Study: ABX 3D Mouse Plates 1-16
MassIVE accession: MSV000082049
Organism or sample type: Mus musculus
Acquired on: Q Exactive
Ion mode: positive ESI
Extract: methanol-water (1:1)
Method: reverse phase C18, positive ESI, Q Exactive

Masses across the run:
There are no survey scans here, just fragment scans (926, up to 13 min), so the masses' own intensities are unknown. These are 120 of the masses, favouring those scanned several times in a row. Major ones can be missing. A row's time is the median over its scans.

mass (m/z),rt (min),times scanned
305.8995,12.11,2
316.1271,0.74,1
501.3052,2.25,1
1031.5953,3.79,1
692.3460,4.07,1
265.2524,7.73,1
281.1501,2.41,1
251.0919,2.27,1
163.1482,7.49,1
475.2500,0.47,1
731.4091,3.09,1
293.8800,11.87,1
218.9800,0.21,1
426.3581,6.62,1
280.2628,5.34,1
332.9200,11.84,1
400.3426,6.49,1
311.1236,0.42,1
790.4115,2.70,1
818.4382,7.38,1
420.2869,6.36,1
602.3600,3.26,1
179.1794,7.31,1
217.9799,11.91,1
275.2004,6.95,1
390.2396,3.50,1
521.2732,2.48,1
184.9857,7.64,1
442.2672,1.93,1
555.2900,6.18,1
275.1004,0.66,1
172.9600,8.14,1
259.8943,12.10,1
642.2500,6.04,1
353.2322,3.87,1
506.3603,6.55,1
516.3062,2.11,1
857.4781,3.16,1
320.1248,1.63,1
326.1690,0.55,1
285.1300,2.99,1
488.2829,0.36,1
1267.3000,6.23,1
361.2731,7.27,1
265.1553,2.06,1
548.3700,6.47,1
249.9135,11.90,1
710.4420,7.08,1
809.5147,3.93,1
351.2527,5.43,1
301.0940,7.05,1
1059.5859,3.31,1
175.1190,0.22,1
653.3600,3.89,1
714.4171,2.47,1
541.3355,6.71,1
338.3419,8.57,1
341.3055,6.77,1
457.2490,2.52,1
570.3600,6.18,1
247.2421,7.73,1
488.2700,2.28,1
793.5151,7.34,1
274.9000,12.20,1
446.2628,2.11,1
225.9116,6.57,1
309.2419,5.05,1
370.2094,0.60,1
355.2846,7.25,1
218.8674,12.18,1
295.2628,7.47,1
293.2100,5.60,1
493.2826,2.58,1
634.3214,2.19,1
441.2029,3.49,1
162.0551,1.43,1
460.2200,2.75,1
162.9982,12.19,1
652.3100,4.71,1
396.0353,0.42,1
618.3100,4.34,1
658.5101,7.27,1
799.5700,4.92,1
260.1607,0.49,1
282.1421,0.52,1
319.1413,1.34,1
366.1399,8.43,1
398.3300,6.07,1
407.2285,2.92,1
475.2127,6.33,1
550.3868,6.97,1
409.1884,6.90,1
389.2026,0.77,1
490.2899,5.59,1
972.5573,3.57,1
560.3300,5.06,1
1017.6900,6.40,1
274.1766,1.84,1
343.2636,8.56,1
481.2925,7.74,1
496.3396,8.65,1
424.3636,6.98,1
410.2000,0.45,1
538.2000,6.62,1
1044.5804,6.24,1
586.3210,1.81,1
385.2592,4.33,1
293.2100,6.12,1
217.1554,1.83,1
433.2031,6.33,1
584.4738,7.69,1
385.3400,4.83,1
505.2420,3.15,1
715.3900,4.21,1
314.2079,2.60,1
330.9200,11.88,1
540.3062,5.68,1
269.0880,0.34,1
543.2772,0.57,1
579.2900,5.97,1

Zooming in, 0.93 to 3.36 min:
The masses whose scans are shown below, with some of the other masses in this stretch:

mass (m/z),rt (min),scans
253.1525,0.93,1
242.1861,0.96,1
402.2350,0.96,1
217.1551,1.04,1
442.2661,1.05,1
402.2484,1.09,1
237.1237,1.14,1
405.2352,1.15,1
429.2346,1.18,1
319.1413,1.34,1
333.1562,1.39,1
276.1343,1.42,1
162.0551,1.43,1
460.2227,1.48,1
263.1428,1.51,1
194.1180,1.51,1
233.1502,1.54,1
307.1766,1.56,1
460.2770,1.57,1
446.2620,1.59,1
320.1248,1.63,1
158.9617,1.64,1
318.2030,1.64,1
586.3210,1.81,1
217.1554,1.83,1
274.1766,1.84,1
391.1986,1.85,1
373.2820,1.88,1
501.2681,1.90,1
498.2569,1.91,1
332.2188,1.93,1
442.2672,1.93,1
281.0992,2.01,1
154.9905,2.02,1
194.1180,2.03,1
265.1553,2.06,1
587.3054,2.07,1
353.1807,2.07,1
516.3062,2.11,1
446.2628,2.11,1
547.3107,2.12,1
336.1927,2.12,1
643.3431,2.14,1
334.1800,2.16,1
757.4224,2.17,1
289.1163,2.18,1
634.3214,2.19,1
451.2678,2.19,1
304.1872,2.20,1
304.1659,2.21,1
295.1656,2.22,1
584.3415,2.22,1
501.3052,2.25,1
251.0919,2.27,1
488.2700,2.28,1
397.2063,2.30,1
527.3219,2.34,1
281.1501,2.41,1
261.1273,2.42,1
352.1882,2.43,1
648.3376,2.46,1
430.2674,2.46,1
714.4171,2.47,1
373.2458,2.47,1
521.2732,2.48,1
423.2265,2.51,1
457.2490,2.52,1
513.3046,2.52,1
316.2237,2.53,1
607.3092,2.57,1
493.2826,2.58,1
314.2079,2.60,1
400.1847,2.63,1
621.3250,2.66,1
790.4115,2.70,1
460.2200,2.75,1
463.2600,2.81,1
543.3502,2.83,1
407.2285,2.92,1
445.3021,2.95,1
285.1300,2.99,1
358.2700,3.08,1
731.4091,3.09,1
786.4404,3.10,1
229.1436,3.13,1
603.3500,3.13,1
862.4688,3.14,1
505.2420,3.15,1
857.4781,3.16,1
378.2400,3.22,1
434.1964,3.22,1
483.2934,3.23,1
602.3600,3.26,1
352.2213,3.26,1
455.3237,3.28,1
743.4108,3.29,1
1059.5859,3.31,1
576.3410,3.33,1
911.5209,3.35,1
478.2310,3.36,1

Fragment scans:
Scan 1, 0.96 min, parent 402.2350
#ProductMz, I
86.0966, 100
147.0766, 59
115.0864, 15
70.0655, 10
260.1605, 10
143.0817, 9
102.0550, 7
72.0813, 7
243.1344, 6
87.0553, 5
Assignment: Ion C17H32N5O6+, likely [M+H]+ of C17H31N5O6; structure open. Estimated probability 0.97.
Fragment ions: 260.1605 C11H22N3O4+; 243.1344 C11H19N2O4+; 147.0766 C5H11N2O3+; 143.0817 C6H11N2O2+; 115.0864 C5H11N2O+; 102.0550 C4H8NO2+; 87.0553 C3H7N2O+; 86.0966 C5H12N+; 72.0813 C4H10N+; 70.0655 C4H8N+

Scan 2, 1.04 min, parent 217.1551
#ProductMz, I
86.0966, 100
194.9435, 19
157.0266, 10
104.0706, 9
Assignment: Ion C10H21N2O3+, likely [M+H]+ of C10H20N2O3; structure open. Estimated probability 0.90. Likely class: Carboxylic acids and derivatives.
Fragment ions: 104.0706 C4H10NO2+; 86.0966 C5H12N+

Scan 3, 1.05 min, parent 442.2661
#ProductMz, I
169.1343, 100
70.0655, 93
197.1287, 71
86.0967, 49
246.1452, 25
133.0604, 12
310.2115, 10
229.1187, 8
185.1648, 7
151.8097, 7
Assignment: Ion C20H36N5O6+, likely [M+H]+ of C20H35N5O6; structure open. Estimated probability 0.99. Likely class: Polypeptides.
Chance of each structure for C20H35N5O6 [M+H]+: CC(C)CC(NC(=O)C(NC(=O)C1CCCN1)C(C)C)C(=O)NC(CC(N)=O)C(=O)O (in silico) (10%); CCC(C)C(NC(=O)C(NC(=O)C1CCCN1)C(C)C)C(=O)NC(CC(N)=O)C(=O)O (in silico) (5%); not listed (85%)
Fragment ions: 246.1452 C10H20N3O4+; 229.1187 C10H17N2O4+; 197.1287 C10H17N2O2+; 185.1648 C10H21N2O+; 169.1343 C9H17N2O+; 133.0604 C4H9N2O3+; 86.0967 C5H12N+; 70.0655 C4H8N+

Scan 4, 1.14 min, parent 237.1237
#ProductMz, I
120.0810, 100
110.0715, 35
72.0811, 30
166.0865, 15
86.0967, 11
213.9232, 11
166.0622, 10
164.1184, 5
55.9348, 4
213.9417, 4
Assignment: Ion C12H17N2O3+, likely [M+H]+ of C12H16N2O3; structure open. Estimated probability 0.93.
Fragment ions: 166.0865 C9H12NO2+; 166.0622 C9H10O3+•; 120.0810 C8H10N+; 86.0967 C5H12N+; 72.0811 C4H10N+

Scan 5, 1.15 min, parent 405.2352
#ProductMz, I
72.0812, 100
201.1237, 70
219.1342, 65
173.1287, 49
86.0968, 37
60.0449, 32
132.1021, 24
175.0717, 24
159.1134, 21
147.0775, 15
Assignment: Ion C17H33N4O7+, likely [M+H]+ of C17H32N4O7; structure open. Estimated probability 1.00. Likely class: Polypeptides.
Chance of each structure for C17H32N4O7 [M+H]+: CC(C)CC(NC(=O)C(CO)NC(=O)C(CO)NC(=O)C(N)C(C)C)C(=O)O (in silico) (11%); CCC(C)C(NC(=O)C(CO)NC(=O)C(CO)NC(=O)C(N)C(C)C)C(=O)O (in silico) (7%); not listed (82%)
Fragment ions: 219.1342 C9H19N2O4+; 201.1237 C9H17N2O3+; 175.0717 C6H11N2O4+; 173.1287 C8H17N2O2+; 159.1134 C7H15N2O2+; 147.0775 C5H11N2O3+; 132.1021 C6H14NO2+; 86.0968 C5H12N+; 72.0812 C4H10N+; 60.0449 C2H6NO+

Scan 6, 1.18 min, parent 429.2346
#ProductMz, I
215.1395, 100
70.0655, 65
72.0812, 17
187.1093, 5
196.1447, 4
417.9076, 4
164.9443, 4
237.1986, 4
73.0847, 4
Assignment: Ion C19H33N4O7+, likely [M+H]+ of C19H32N4O7; structure open. Estimated probability 0.98. Likely class: Polypeptides.
Chance of each structure for C19H32N4O7 [M+H]+: CC(C)C(N)C(=O)NC(CC(=O)O)C(=O)N1CCCC1C(=O)NC(C(=O)O)C(C)C (in silico) (22%); not listed (78%)
Fragment ions: 215.1395 C10H19N2O3+; 196.1447 C10H18N3O+; 72.0812 C4H10N+; 70.0655 C4H8N+

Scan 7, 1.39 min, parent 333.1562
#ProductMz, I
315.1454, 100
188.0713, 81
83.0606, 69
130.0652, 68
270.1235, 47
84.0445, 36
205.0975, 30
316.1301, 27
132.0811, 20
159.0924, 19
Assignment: [M+H]+ of C16H20N4O4; a weak lead is Glutaminyl-tryptophan, NC(=O)CCC(N)C(=O)NC(Cc1c[nH]c2ccccc12)C(=O)O or something close to it. Estimated probability 0.65. Likely class: Carboxylic acids and derivatives.
Fragment ions: 316.1301 C16H18N3O4+; 315.1454 C16H19N4O3+; 270.1235 C15H16N3O2+; 205.0975 C11H13N2O2+; 188.0713 C11H10NO2+; 159.0924 C10H11N2+; 132.0811 C9H10N+; 130.0652 C9H8N+; 84.0445 C4H6NO+; 83.0606 C4H7N2+

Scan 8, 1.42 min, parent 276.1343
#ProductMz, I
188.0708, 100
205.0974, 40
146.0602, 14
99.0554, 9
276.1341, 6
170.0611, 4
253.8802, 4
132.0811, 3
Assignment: [M+H]+ of C14H17N3O3; probably Alanyl-tryptophan, CC(N)C(=O)NC(Cc1c[nH]c2ccccc12)C(=O)O or a near isomer. Estimated probability 0.72. Likely class: Carboxylic acids and derivatives.
Fragment ions: 276.1341 C14H18N3O3+ precursor; 205.0974 C11H13N2O2+; 188.0708 C11H10NO2+; 146.0602 C9H8NO+; 99.0554 C4H7N2O+

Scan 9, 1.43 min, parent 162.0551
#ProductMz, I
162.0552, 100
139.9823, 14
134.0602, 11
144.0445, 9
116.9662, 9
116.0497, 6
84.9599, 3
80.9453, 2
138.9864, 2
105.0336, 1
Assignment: Ion C9H8NO2+, likely [M+H]+ of C9H7NO2; structure open.

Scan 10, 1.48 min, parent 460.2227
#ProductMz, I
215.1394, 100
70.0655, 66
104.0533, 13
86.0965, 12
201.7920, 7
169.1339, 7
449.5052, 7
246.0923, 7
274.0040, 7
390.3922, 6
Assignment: Ion C19H34N5O6S+, likely [M+H]+ of C19H33N5O6S; structure open. Estimated probability 0.83.
Chance of each structure for C19H33N5O6S [M+H]+: CSCCC(N)C(=O)NC(CC(N)=O)C(=O)N1CCCC1C(=O)NC(C(=O)O)C(C)C (in silico) (14%); not listed (86%)
Fragment ions: 246.0923 C17H12NO+; 215.1394 C10H19N2O3+; 169.1339 C9H17N2O+; 104.0533 C4H10NS+; 86.0965 C5H12N+; 70.0655 C4H8N+

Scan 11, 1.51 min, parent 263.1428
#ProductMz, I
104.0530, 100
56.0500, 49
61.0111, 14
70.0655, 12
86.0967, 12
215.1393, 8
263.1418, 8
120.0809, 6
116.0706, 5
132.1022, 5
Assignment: Ion C11H23N2O3S+, likely [M+H]+ of C11H22N2O3S; structure open. Estimated probability 0.99. Likely class: Carboxylic acids and derivatives.
Fragment ions: 263.1418 C11H23N2O3S+ precursor; 215.1393 C10H19N2O3+; 132.1022 C6H14NO2+; 120.0809 C8H10N+; 116.0706 C5H10NO2+; 104.0530 C4H10NS+; 86.0967 C5H12N+; 70.0655 C4H8N+; 61.0111 C2H5S+; 56.0500 C3H6N+

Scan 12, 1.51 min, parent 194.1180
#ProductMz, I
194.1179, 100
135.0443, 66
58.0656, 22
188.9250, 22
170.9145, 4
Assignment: [M]+ of C11H16NO2; a weak lead is (4-carboxyphenyl)methyl-trimethylazanium, C[N+](C)(C)Cc1ccc(C(=O)O)cc1 or something close to it. Estimated probability 0.52.
Chance of each structure for C11H16NO2 [M]+: (4-carboxyphenyl)methyl-trimethylazanium, C[N+](C)(C)Cc1ccc(C(=O)O)cc1 (43%); (3-carboxyphenyl)methyl-trimethylazanium, C[N+](C)(C)Cc1cccc(C(=O)O)c1 (3%); not listed (54%)
Fragment ions: 194.1179 C11H16NO2+ precursor; 135.0443 C8H7O2+; 58.0656 C3H8N+

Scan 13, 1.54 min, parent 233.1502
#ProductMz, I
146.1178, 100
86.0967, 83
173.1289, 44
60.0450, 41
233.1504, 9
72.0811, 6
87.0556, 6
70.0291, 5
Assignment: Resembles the [M+H]+ spectrum of Ser-Ile (CCC(C)C(NC(=O)C(N)CO)C(=O)O, m/z 219.1339); the precursor differs by +CH2. Ion C10H21N2O4+, neutral C10H20N2O4. Most simply one more CH2 (methylated form or homolog), position undetermined. Treat the relationship as a lead only.
Fragment ions: 233.1504 C10H21N2O4+ precursor; 173.1289 C8H17N2O2+; 146.1178 C7H16NO2+; 87.0556 C3H7N2O+; 86.0967 C5H12N+; 72.0811 C4H10N+; 60.0450 C2H6NO+

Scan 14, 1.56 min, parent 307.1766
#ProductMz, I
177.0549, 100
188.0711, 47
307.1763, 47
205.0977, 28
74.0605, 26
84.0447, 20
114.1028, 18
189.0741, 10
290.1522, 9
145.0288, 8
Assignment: Tentatively Feruloyl agmatine, COc1cc(C=CC(=O)NCCCCNC(=N)N)ccc1O (C15H22N4O3, [M+H]+). Estimated probability 0.55. Likely class: Cinnamic acids and derivatives.
Chance of each structure for C15H22N4O3 [M+H]+: Feruloyl agmatine, COc1cc(C=CC(=O)NCCCCNC(=N)N)ccc1O (55%); not listed (45%)
Fragment ions: 307.1763 C15H23N4O3+ precursor; 205.0977 C11H13N2O2+; 188.0711 C11H10NO2+; 177.0549 C10H9O3+; 145.0288 C9H5O2+; 114.1028 C5H12N3+; 84.0447 C4H6NO+; 74.0605 C3H8NO+

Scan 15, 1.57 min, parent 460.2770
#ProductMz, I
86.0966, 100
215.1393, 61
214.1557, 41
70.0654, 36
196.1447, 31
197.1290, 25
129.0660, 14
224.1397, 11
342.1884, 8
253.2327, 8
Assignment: Ion formula C20H38N5O7+; adduct and structure open. Estimated probability 0.92.
Fragment ions: 224.1397 C11H18N3O2+; 215.1393 C10H19N2O3+; 214.1557 C10H20N3O2+; 197.1290 C10H17N2O2+; 196.1447 C10H18N3O+; 129.0660 C5H9N2O2+; 86.0966 C5H12N+; 70.0654 C4H8N+

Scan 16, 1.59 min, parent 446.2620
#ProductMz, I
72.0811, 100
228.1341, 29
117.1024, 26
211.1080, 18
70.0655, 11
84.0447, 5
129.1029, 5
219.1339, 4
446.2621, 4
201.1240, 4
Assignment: Ion C19H36N5O7+, likely [M+H]+ of C19H35N5O7; structure open. Estimated probability 0.96.
Chance of each structure for C19H35N5O7 [M+H]+: CC(C)CC(NC(=O)C(CO)NC(=O)C(CCC(N)=O)NC(=O)C(N)C(C)C)C(=O)O (in silico) (10%); CCC(C)C(NC(=O)C(CO)NC(=O)C(CCC(N)=O)NC(=O)C(N)C(C)C)C(=O)O (in silico) (5%); not listed (85%)
Fragment ions: 446.2621 C19H36N5O7+ precursor; 228.1341 C10H18N3O3+; 211.1080 C10H15N2O3+; 129.1029 C6H13N2O+; 117.1024 C5H13N2O+; 84.0447 C4H6NO+; 72.0811 C4H10N+; 70.0655 C4H8N+

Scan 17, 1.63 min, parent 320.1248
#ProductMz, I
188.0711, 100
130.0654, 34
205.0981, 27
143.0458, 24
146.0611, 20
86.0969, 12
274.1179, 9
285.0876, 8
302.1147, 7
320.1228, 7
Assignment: [M+H]+ of C15H17N3O5; a weak lead is aspartyltryptophan, NC(CC(=O)O)C(=O)NC(Cc1c[nH]c2ccccc12)C(=O)O or something close to it. Estimated probability 0.58. Likely class: Carboxylic acids and derivatives.
Fragment ions: 320.1228 C15H18N3O5+ precursor; 302.1147 C15H16N3O4+; 285.0876 C15H13N2O4+; 274.1179 C14H16N3O3+; 205.0981 C11H13N2O2+; 188.0711 C11H10NO2+; 146.0611 C9H8NO+; 143.0458 C5H7N2O3+; 130.0654 C9H8N+; 86.0969 C5H12N+

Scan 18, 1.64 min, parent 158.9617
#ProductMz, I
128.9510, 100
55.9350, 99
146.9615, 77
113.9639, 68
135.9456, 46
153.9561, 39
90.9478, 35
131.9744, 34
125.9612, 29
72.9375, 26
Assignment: Likely salt cluster ion. Estimated probability 0.80.

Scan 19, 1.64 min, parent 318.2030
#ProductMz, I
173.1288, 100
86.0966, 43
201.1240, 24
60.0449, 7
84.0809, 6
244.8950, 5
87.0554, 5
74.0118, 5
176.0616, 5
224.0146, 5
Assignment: Ion C14H28N3O5+, likely [M+H]+ of C14H27N3O5; structure open. Estimated probability 0.97. Likely class: Carboxylic acids and derivatives.
Chance of each structure for C14H27N3O5 [M+H]+: Ser-Ile-Val, CCC(C)C(NC(=O)C(N)CO)C(=O)NC(C(=O)O)C(C)C (35%); Ser-Leu-Val, CC(C)CC(NC(=O)C(N)CO)C(=O)NC(C(=O)O)C(C)C (11%); not listed (54%)
Fragment ions: 201.1240 C9H17N2O3+; 173.1288 C8H17N2O2+; 87.0554 C3H7N2O+; 86.0966 C5H12N+; 84.0809 C5H10N+; 60.0449 C2H6NO+

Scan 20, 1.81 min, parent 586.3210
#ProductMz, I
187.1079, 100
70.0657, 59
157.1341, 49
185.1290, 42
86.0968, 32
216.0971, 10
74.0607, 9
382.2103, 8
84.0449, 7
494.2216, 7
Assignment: Ion C25H44N7O9+, likely [M+H]+ of C25H43N7O9; structure open. Estimated probability 0.92. Likely class: Polypeptides.
Fragment ions: 187.1079 C8H15N2O3+; 185.1290 C9H17N2O2+; 157.1341 C8H17N2O+; 86.0968 C5H12N+; 84.0449 C4H6NO+; 74.0607 C3H8NO+; 70.0657 C4H8N+

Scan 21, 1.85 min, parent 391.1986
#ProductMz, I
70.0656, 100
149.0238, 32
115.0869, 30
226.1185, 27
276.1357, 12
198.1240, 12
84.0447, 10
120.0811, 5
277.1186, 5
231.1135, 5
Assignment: [M+H]+ of C19H26N4O5; probably Pro-Gln-Phe, NC(=O)CCC(NC(=O)C1CCCN1)C(=O)NC(Cc1ccccc1)C(=O)O or a near isomer. Estimated probability 0.76.
Fragment ions: 277.1186 C14H17N2O4+; 231.1135 C13H15N2O2+; 226.1185 C10H16N3O3+; 198.1240 C9H16N3O2+; 149.0238 C8H5O3+; 120.0811 C8H10N+; 115.0869 C5H11N2O+; 84.0447 C4H6NO+; 70.0656 C4H8N+

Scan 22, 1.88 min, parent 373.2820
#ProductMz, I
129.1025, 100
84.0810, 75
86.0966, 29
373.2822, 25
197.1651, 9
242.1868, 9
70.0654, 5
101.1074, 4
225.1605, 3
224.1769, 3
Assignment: [M+H]+ of C18H36N4O4; a weak lead is Leu-Lys-Leu, CC(C)CC(N)C(=O)NC(CCCCN)C(=O)NC(CC(C)C)C(=O)O or something close to it. Estimated probability 0.52. Likely class: Polypeptides.
Fragment ions: 373.2822 C18H37N4O4+ precursor; 242.1868 C12H24N3O2+; 197.1651 C11H21N2O+; 129.1025 C6H13N2O+; 101.1074 C5H13N2+; 86.0966 C5H12N+; 84.0810 C5H10N+; 70.0654 C4H8N+

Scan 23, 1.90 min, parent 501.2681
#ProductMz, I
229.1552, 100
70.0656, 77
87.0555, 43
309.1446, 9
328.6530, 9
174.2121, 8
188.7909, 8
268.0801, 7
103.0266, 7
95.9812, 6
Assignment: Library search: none. Formula candidates: C24H38N4NaO6+ 0.12. By mass alone: 87.0555 C3H7N2O+, 70.0656 C4H8N+. Possible markers: 70.0656 (proline immonium).

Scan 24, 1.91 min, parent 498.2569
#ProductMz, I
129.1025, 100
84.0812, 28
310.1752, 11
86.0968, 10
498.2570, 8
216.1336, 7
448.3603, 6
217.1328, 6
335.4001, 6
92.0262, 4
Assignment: [M+H]+ of C22H35N5O8; a weak lead is CC(O)C(N)C(=O)NC(CO)C(=O)NC(CCCCN)C(=O)NC(Cc1ccc(O)cc1)C(=O)O or something close to it. Estimated probability 0.52. Likely class: Polypeptides.
Chance of each structure for C22H35N5O8 [M+H]+: CC(O)C(N)C(=O)NC(CO)C(=O)NC(CCCCN)C(=O)NC(Cc1ccc(O)cc1)C(=O)O (23%); CC(O)C(NC(=O)C(N)CO)C(=O)NC(CCCCN)C(=O)NC(Cc1ccc(O)cc1)C(=O)O (in silico) (8%); not listed (69%)
Fragment ions: 498.2570 C22H36N5O8+ precursor; 216.1336 C9H18N3O3+; 129.1025 C6H13N2O+; 86.0968 C5H12N+; 84.0812 C5H10N+

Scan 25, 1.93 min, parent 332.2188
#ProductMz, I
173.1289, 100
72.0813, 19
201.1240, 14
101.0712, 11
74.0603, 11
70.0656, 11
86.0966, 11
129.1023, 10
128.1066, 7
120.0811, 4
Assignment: Ion C15H30N3O5+, likely [M+H]+ of C15H29N3O5; structure open. Estimated probability 0.96.
Chance of each structure for C15H29N3O5 [M+H]+: Thr-Val-Leu, CC(C)CC(NC(=O)C(NC(=O)C(N)C(C)O)C(C)C)C(=O)O (20%); Thr-Val-Ile, CCC(C)C(NC(=O)C(NC(=O)C(N)C(C)O)C(C)C)C(=O)O (14%); not listed (66%)
Fragment ions: 201.1240 C9H17N2O3+; 173.1289 C8H17N2O2+; 129.1023 C6H13N2O+; 128.1066 C7H14NO+; 101.0712 C4H9N2O+; 86.0966 C5H12N+; 74.0603 C3H8NO+; 72.0813 C4H10N+; 70.0656 C4H8N+

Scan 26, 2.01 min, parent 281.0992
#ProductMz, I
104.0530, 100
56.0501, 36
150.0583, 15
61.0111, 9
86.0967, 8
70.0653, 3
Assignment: [M+H]+ of C10H20N2O3S2; a weak lead is H-met-met-oh, CSCCC(N)C(=O)NC(CCSC)C(=O)O or something close to it. Estimated probability 0.52.
Chance of each structure for C10H20N2O3S2 [M+H]+: H-met-met-oh, CSCCC(N)C(=O)NC(CCSC)C(=O)O (43%); not listed (57%)
Fragment ions: 150.0583 C5H12NO2S+; 104.0530 C4H10NS+; 86.0967 C5H12N+; 61.0111 C2H5S+; 56.0501 C3H6N+

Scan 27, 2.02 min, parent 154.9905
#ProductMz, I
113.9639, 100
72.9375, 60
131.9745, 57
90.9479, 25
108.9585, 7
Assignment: Likely inorganic or metal-containing ion. Estimated probability 0.80.

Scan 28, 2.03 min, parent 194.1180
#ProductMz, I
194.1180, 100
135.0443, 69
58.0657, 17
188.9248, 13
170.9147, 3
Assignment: [M]+ of C11H16NO2; a weak lead is (4-carboxyphenyl)methyl-trimethylazanium, C[N+](C)(C)Cc1ccc(C(=O)O)cc1 or something close to it. Estimated probability 0.51. Likely class: Benzene and substituted derivatives.
Chance of each structure for C11H16NO2 [M]+: (4-carboxyphenyl)methyl-trimethylazanium, C[N+](C)(C)Cc1ccc(C(=O)O)cc1 (43%); (3-carboxyphenyl)methyl-trimethylazanium, C[N+](C)(C)Cc1cccc(C(=O)O)c1 (3%); not listed (54%)
Fragment ions: 194.1180 C11H16NO2+ precursor; 135.0443 C8H7O2+; 58.0657 C3H8N+

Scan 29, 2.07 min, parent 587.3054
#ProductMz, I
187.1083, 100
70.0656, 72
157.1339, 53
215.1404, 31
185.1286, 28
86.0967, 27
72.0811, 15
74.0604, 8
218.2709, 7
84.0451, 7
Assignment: Ion formula C25H43N6O10+; adduct and structure open. Estimated probability 0.91. Likely class: Polypeptides.
Fragment ions: 215.1404 C10H19N2O3+; 187.1083 C8H15N2O3+; 185.1286 C9H17N2O2+; 157.1339 C8H17N2O+; 86.0967 C5H12N+; 84.0451 C4H6NO+; 74.0604 C3H8NO+; 72.0811 C4H10N+; 70.0656 C4H8N+

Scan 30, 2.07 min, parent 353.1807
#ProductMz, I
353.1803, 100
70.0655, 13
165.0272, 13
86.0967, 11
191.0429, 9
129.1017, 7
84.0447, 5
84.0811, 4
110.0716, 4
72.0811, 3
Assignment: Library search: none. Formula: undetermined. By mass alone: 110.0716 C5H8N3+, 86.0967 C5H12N+, 84.0811 C5H10N+, 84.0447 C4H6NO+, 72.0811 C4H10N+, 70.0655 C4H8N+. Possible markers: 110.0716 (histidine immonium), 86.0967 (leucine or isoleucine immonium), 84.0811 (lysine or pipecolate immonium).

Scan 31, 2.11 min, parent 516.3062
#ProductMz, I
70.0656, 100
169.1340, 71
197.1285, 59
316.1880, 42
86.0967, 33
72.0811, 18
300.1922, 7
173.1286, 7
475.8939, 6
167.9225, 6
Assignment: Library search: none. Formula candidates: C28H42N3O6+ 0.11. By mass alone: 173.1286 C8H17N2O2+, 169.1340 C9H17N2O+, 86.0967 C5H12N+, 72.0811 C4H10N+, 70.0656 C4H8N+. Possible markers: 86.0967 (leucine or isoleucine immonium), 70.0656 (proline immonium).

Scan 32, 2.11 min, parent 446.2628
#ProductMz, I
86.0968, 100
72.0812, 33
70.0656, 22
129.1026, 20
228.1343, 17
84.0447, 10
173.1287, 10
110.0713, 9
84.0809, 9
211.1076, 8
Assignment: Ion C19H36N5O7+, likely [M+H]+ of C19H35N5O7; structure open. A better scan would help confirm this. Estimated probability 0.85.
Fragment ions: 228.1343 C10H18N3O3+; 211.1076 C10H15N2O3+; 173.1287 C8H17N2O2+; 129.1026 C6H13N2O+; 110.0713 C5H8N3+; 86.0968 C5H12N+; 84.0809 C5H10N+; 84.0447 C4H6NO+; 72.0812 C4H10N+; 70.0656 C4H8N+

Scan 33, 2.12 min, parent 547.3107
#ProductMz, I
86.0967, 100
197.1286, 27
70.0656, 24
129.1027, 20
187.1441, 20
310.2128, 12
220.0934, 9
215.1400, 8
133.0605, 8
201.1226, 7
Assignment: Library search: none. Formula: undetermined. By mass alone: 129.1027 C6H13N2O+, 86.0967 C5H12N+, 70.0656 C4H8N+. Possible markers: 86.0967 (leucine or isoleucine immonium), 70.0656 (proline immonium).

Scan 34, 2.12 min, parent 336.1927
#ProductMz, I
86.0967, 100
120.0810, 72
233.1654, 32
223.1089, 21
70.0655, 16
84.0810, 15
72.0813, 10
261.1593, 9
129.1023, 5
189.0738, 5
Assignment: [M+H]+ of C17H25N3O4; a weak lead is Leu-Phe-Gly, CC(C)CC(N)C(=O)NC(Cc1ccccc1)C(=O)NCC(=O)O or something close to it. Estimated probability 0.52. Likely class: Polypeptides.
Chance of each structure for C17H25N3O4 [M+H]+: Leu-Phe-Gly, CC(C)CC(N)C(=O)NC(Cc1ccccc1)C(=O)NCC(=O)O (38%); Ile-Phe-Gly, CCC(C)C(N)C(=O)NC(Cc1ccccc1)C(=O)NCC(=O)O (7%); not listed (55%)
Fragment ions: 261.1593 C15H21N2O2+; 233.1654 C14H21N2O+; 223.1089 C11H15N2O3+; 129.1023 C6H13N2O+; 120.0810 C8H10N+; 86.0967 C5H12N+; 84.0810 C5H10N+; 72.0813 C4H10N+; 70.0655 C4H8N+

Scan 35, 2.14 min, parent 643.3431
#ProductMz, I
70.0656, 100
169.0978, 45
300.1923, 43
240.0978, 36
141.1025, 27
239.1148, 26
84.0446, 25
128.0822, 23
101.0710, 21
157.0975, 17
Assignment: Ion C27H47N8O10+, likely [M+H]+ of C27H46N8O10; structure open. Estimated probability 0.97.
Fragment ions: 240.0978 C10H14N3O4+; 239.1148 C10H15N4O3+; 169.0978 C8H13N2O2+; 157.0975 C7H13N2O2+; 141.1025 C7H13N2O+; 128.0822 C5H10N3O+; 101.0710 C4H9N2O+; 84.0446 C4H6NO+; 70.0656 C4H8N+

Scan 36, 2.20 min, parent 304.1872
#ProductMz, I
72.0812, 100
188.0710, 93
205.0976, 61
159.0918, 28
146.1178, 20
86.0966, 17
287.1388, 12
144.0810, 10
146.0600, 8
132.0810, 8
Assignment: Ion C13H26N3O5+, likely [M+H]+ of C13H25N3O5; structure open. Estimated probability 0.84. Likely class: Polypeptides. A better scan would help confirm this.
Fragment ions: 205.0976 C11H13N2O2+; 159.0918 C10H11N2+; 146.1178 C7H16NO2+; 146.0600 C9H8NO+; 144.0810 C10H10N+; 132.0810 C9H10N+; 86.0966 C5H12N+; 72.0812 C4H10N+

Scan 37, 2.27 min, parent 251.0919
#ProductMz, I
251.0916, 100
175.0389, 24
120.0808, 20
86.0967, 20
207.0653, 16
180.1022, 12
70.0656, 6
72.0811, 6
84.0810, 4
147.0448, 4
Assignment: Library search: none. Formula: undetermined. By mass alone: 120.0808 C8H10N+, 86.0967 C5H12N+, 84.0810 C5H10N+, 72.0811 C4H10N+, 70.0656 C4H8N+. Possible markers: 120.0808 (phenylalanine immonium), 86.0967 (leucine or isoleucine immonium), 84.0810 (lysine or pipecolate immonium).

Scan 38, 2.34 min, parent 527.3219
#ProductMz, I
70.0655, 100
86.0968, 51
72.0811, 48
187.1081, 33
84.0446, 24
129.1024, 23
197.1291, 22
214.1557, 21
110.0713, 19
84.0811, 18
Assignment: Ion C24H43N6O7+, likely [M+H]+ of C24H42N6O7; structure open. Estimated probability 0.86.
Fragment ions: 214.1557 C10H20N3O2+; 197.1291 C10H17N2O2+; 187.1081 C8H15N2O3+; 129.1024 C6H13N2O+; 110.0713 C5H8N3+; 86.0968 C5H12N+; 84.0811 C5H10N+; 84.0446 C4H6NO+; 72.0811 C4H10N+; 70.0655 C4H8N+

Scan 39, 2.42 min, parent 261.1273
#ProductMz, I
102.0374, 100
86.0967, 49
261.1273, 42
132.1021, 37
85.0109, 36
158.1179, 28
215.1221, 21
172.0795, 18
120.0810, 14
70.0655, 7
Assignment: Ion C11H21N2O3S+, likely [M+H]+ of C11H20N2O3S; structure open. Estimated probability 0.99.
Fragment ions: 261.1273 C11H21N2O3S+ precursor; 215.1221 C10H19N2OS+; 172.0795 C8H14NOS+; 158.1179 C8H16NO2+; 132.1021 C6H14NO2+; 120.0810 C8H10N+; 102.0374 C4H8NS+; 86.0967 C5H12N+; 85.0109 C4H5S+; 70.0655 C4H8N+

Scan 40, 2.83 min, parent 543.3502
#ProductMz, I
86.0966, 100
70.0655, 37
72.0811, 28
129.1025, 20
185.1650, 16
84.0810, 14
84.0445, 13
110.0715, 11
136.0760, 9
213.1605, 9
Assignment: Ion C25H47N6O7+, likely [M+H]+ of C25H46N6O7; structure open. Estimated probability 0.92. Likely class: Carboxylic acids and derivatives.
Fragment ions: 213.1605 C11H21N2O2+; 185.1650 C10H21N2O+; 136.0760 C8H10NO+; 129.1025 C6H13N2O+; 110.0715 C5H8N3+; 86.0966 C5H12N+; 84.0810 C5H10N+; 84.0445 C4H6NO+; 72.0811 C4H10N+; 70.0655 C4H8N+

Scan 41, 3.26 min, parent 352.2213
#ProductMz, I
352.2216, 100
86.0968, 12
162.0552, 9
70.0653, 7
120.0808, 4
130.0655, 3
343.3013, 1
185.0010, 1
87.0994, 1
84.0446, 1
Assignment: Ion C16H31N3NaO4+, likely [M+Na]+ of C16H31N3O4; structure open. Estimated probability 0.91. Likely class: Polypeptides. Another ion of the same compound would help confirm this.
Fragment ions: 352.2216 C16H31N3NaO4+ precursor; 162.0552 C9H8NO2+; 130.0655 C9H8N+; 120.0808 C8H10N+; 86.0968 C5H12N+; 84.0446 C4H6NO+; 70.0653 C4H8N+

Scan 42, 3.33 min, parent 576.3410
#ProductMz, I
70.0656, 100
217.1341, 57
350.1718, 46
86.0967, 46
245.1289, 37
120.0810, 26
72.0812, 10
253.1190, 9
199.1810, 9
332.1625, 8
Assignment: Ion C29H46N5O7+, likely [M+H]+ of C29H45N5O7; structure open. Estimated probability 0.94. Likely class: Polypeptides.
Fragment ions: 350.1718 C17H24N3O5+; 253.1190 C12H17N2O4+; 245.1289 C14H17N2O2+; 217.1341 C13H17N2O+; 199.1810 C11H23N2O+; 120.0810 C8H10N+; 86.0967 C5H12N+; 72.0812 C4H10N+; 70.0656 C4H8N+

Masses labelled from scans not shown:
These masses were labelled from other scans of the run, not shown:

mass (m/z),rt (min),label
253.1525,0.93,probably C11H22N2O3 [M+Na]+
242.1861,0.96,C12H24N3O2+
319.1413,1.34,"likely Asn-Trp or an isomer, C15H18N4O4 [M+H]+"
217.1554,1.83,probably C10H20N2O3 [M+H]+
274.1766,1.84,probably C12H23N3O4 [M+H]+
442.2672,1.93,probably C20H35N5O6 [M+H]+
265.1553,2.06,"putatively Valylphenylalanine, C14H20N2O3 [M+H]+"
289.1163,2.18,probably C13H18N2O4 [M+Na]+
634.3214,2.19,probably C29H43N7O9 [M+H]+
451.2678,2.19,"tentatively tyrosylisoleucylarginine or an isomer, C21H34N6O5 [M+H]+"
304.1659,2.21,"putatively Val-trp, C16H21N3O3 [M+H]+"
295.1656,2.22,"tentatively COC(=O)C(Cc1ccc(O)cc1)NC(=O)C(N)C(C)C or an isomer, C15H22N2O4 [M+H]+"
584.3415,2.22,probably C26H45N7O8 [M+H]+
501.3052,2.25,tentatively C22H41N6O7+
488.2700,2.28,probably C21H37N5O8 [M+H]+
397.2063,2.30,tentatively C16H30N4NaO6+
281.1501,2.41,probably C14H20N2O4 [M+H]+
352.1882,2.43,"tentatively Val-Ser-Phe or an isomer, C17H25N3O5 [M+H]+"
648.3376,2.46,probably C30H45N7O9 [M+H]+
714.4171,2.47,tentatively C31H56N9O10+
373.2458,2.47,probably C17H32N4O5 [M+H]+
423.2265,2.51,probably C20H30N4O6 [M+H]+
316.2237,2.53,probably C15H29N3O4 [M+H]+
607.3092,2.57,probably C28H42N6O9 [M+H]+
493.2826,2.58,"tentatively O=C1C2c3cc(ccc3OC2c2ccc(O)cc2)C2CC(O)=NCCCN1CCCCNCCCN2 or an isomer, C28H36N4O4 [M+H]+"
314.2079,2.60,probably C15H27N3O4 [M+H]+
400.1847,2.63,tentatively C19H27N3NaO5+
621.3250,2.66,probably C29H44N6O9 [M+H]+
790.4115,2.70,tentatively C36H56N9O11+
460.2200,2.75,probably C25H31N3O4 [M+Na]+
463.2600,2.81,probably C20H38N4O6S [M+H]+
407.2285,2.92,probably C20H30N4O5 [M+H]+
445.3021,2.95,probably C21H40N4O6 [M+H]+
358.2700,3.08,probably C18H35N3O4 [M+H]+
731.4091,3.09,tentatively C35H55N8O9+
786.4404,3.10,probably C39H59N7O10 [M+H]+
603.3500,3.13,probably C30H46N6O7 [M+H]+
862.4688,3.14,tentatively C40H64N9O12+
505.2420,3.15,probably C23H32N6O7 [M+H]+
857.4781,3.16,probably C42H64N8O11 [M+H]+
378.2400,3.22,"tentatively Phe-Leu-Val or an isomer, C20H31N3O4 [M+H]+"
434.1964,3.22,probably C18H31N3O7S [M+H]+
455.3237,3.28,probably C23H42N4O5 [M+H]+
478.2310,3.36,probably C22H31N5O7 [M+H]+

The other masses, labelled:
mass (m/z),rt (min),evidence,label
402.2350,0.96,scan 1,probably C17H31N5O6 [M+H]+
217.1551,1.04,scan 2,probably C10H20N2O3 [M+H]+
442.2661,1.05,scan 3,probably C20H35N5O6 [M+H]+
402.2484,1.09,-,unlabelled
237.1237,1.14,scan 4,probably C12H16N2O3 [M+H]+
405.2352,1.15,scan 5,probably C17H32N4O7 [M+H]+
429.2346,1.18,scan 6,probably C19H32N4O7 [M+H]+
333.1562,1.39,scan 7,"tentatively Glutaminyl-tryptophan or an isomer, C16H20N4O4 [M+H]+"
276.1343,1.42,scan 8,"likely Alanyl-tryptophan or an isomer, C14H17N3O3 [M+H]+"
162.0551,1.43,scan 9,probably C9H7NO2 [M+H]+
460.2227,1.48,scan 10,probably C19H33N5O6S [M+H]+
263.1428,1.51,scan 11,probably C11H22N2O3S [M+H]+
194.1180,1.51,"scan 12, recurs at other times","tentatively (4-carboxyphenyl)methyl-trimethylazanium or an isomer, C11H16NO2 [M]+, usually a lab contaminant (perhaps background, or a peak's tail)"
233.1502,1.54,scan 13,probably C10H20N2O4 [M+H]+
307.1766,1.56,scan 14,"tentatively Feruloyl agmatine, C15H22N4O3 [M+H]+"
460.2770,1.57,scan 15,C20H38N5O7+
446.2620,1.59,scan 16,probably C19H35N5O7 [M+H]+
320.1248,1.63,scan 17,"tentatively aspartyltryptophan or an isomer, C15H17N3O5 [M+H]+"
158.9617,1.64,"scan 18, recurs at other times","probably a salt cluster ion (perhaps background, or a peak's tail)"
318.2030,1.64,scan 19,probably C14H27N3O5 [M+H]+
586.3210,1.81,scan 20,probably C25H43N7O9 [M+H]+
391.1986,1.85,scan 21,"likely Pro-Gln-Phe or an isomer, C19H26N4O5 [M+H]+"
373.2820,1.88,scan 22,"tentatively Leu-Lys-Leu or an isomer, C18H36N4O4 [M+H]+"
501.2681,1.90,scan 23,unlabelled
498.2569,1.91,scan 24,"tentatively CC(O)C(N)C(=O)NC(CO)C(=O)NC(CCCCN)C(=O)NC(Cc1ccc(O)cc1)C(=O)O or an isomer, C22H35N5O8 [M+H]+"
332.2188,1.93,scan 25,probably C15H29N3O5 [M+H]+
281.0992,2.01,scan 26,"tentatively H-met-met-oh or an isomer, C10H20N2O3S2 [M+H]+"
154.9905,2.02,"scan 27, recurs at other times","probably an inorganic or metal-containing ion (perhaps background, or a peak's tail)"
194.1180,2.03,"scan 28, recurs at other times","tentatively (4-carboxyphenyl)methyl-trimethylazanium or an isomer, C11H16NO2 [M]+, usually a lab contaminant (perhaps background, or a peak's tail)"
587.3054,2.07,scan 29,C25H43N6O10+
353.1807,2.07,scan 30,unlabelled
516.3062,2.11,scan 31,unlabelled
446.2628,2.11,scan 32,probably C19H35N5O7 [M+H]+
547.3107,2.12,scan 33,unlabelled
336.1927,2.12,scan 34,"tentatively Leu-Phe-Gly or an isomer, C17H25N3O4 [M+H]+"
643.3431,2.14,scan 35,probably C27H46N8O10 [M+H]+
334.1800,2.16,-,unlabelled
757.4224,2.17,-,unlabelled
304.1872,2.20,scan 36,probably C13H25N3O5 [M+H]+
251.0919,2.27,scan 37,unlabelled
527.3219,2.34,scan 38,probably C24H42N6O7 [M+H]+
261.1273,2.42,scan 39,probably C11H20N2O3S [M+H]+
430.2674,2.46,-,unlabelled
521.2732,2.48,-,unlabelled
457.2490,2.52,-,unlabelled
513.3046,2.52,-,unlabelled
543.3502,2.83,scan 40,probably C25H46N6O7 [M+H]+
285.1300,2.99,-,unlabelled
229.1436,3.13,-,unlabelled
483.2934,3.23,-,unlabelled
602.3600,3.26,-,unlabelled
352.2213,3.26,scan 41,probably C16H31N3O4 [M+Na]+
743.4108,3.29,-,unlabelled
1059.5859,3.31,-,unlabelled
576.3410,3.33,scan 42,probably C29H45N5O7 [M+H]+
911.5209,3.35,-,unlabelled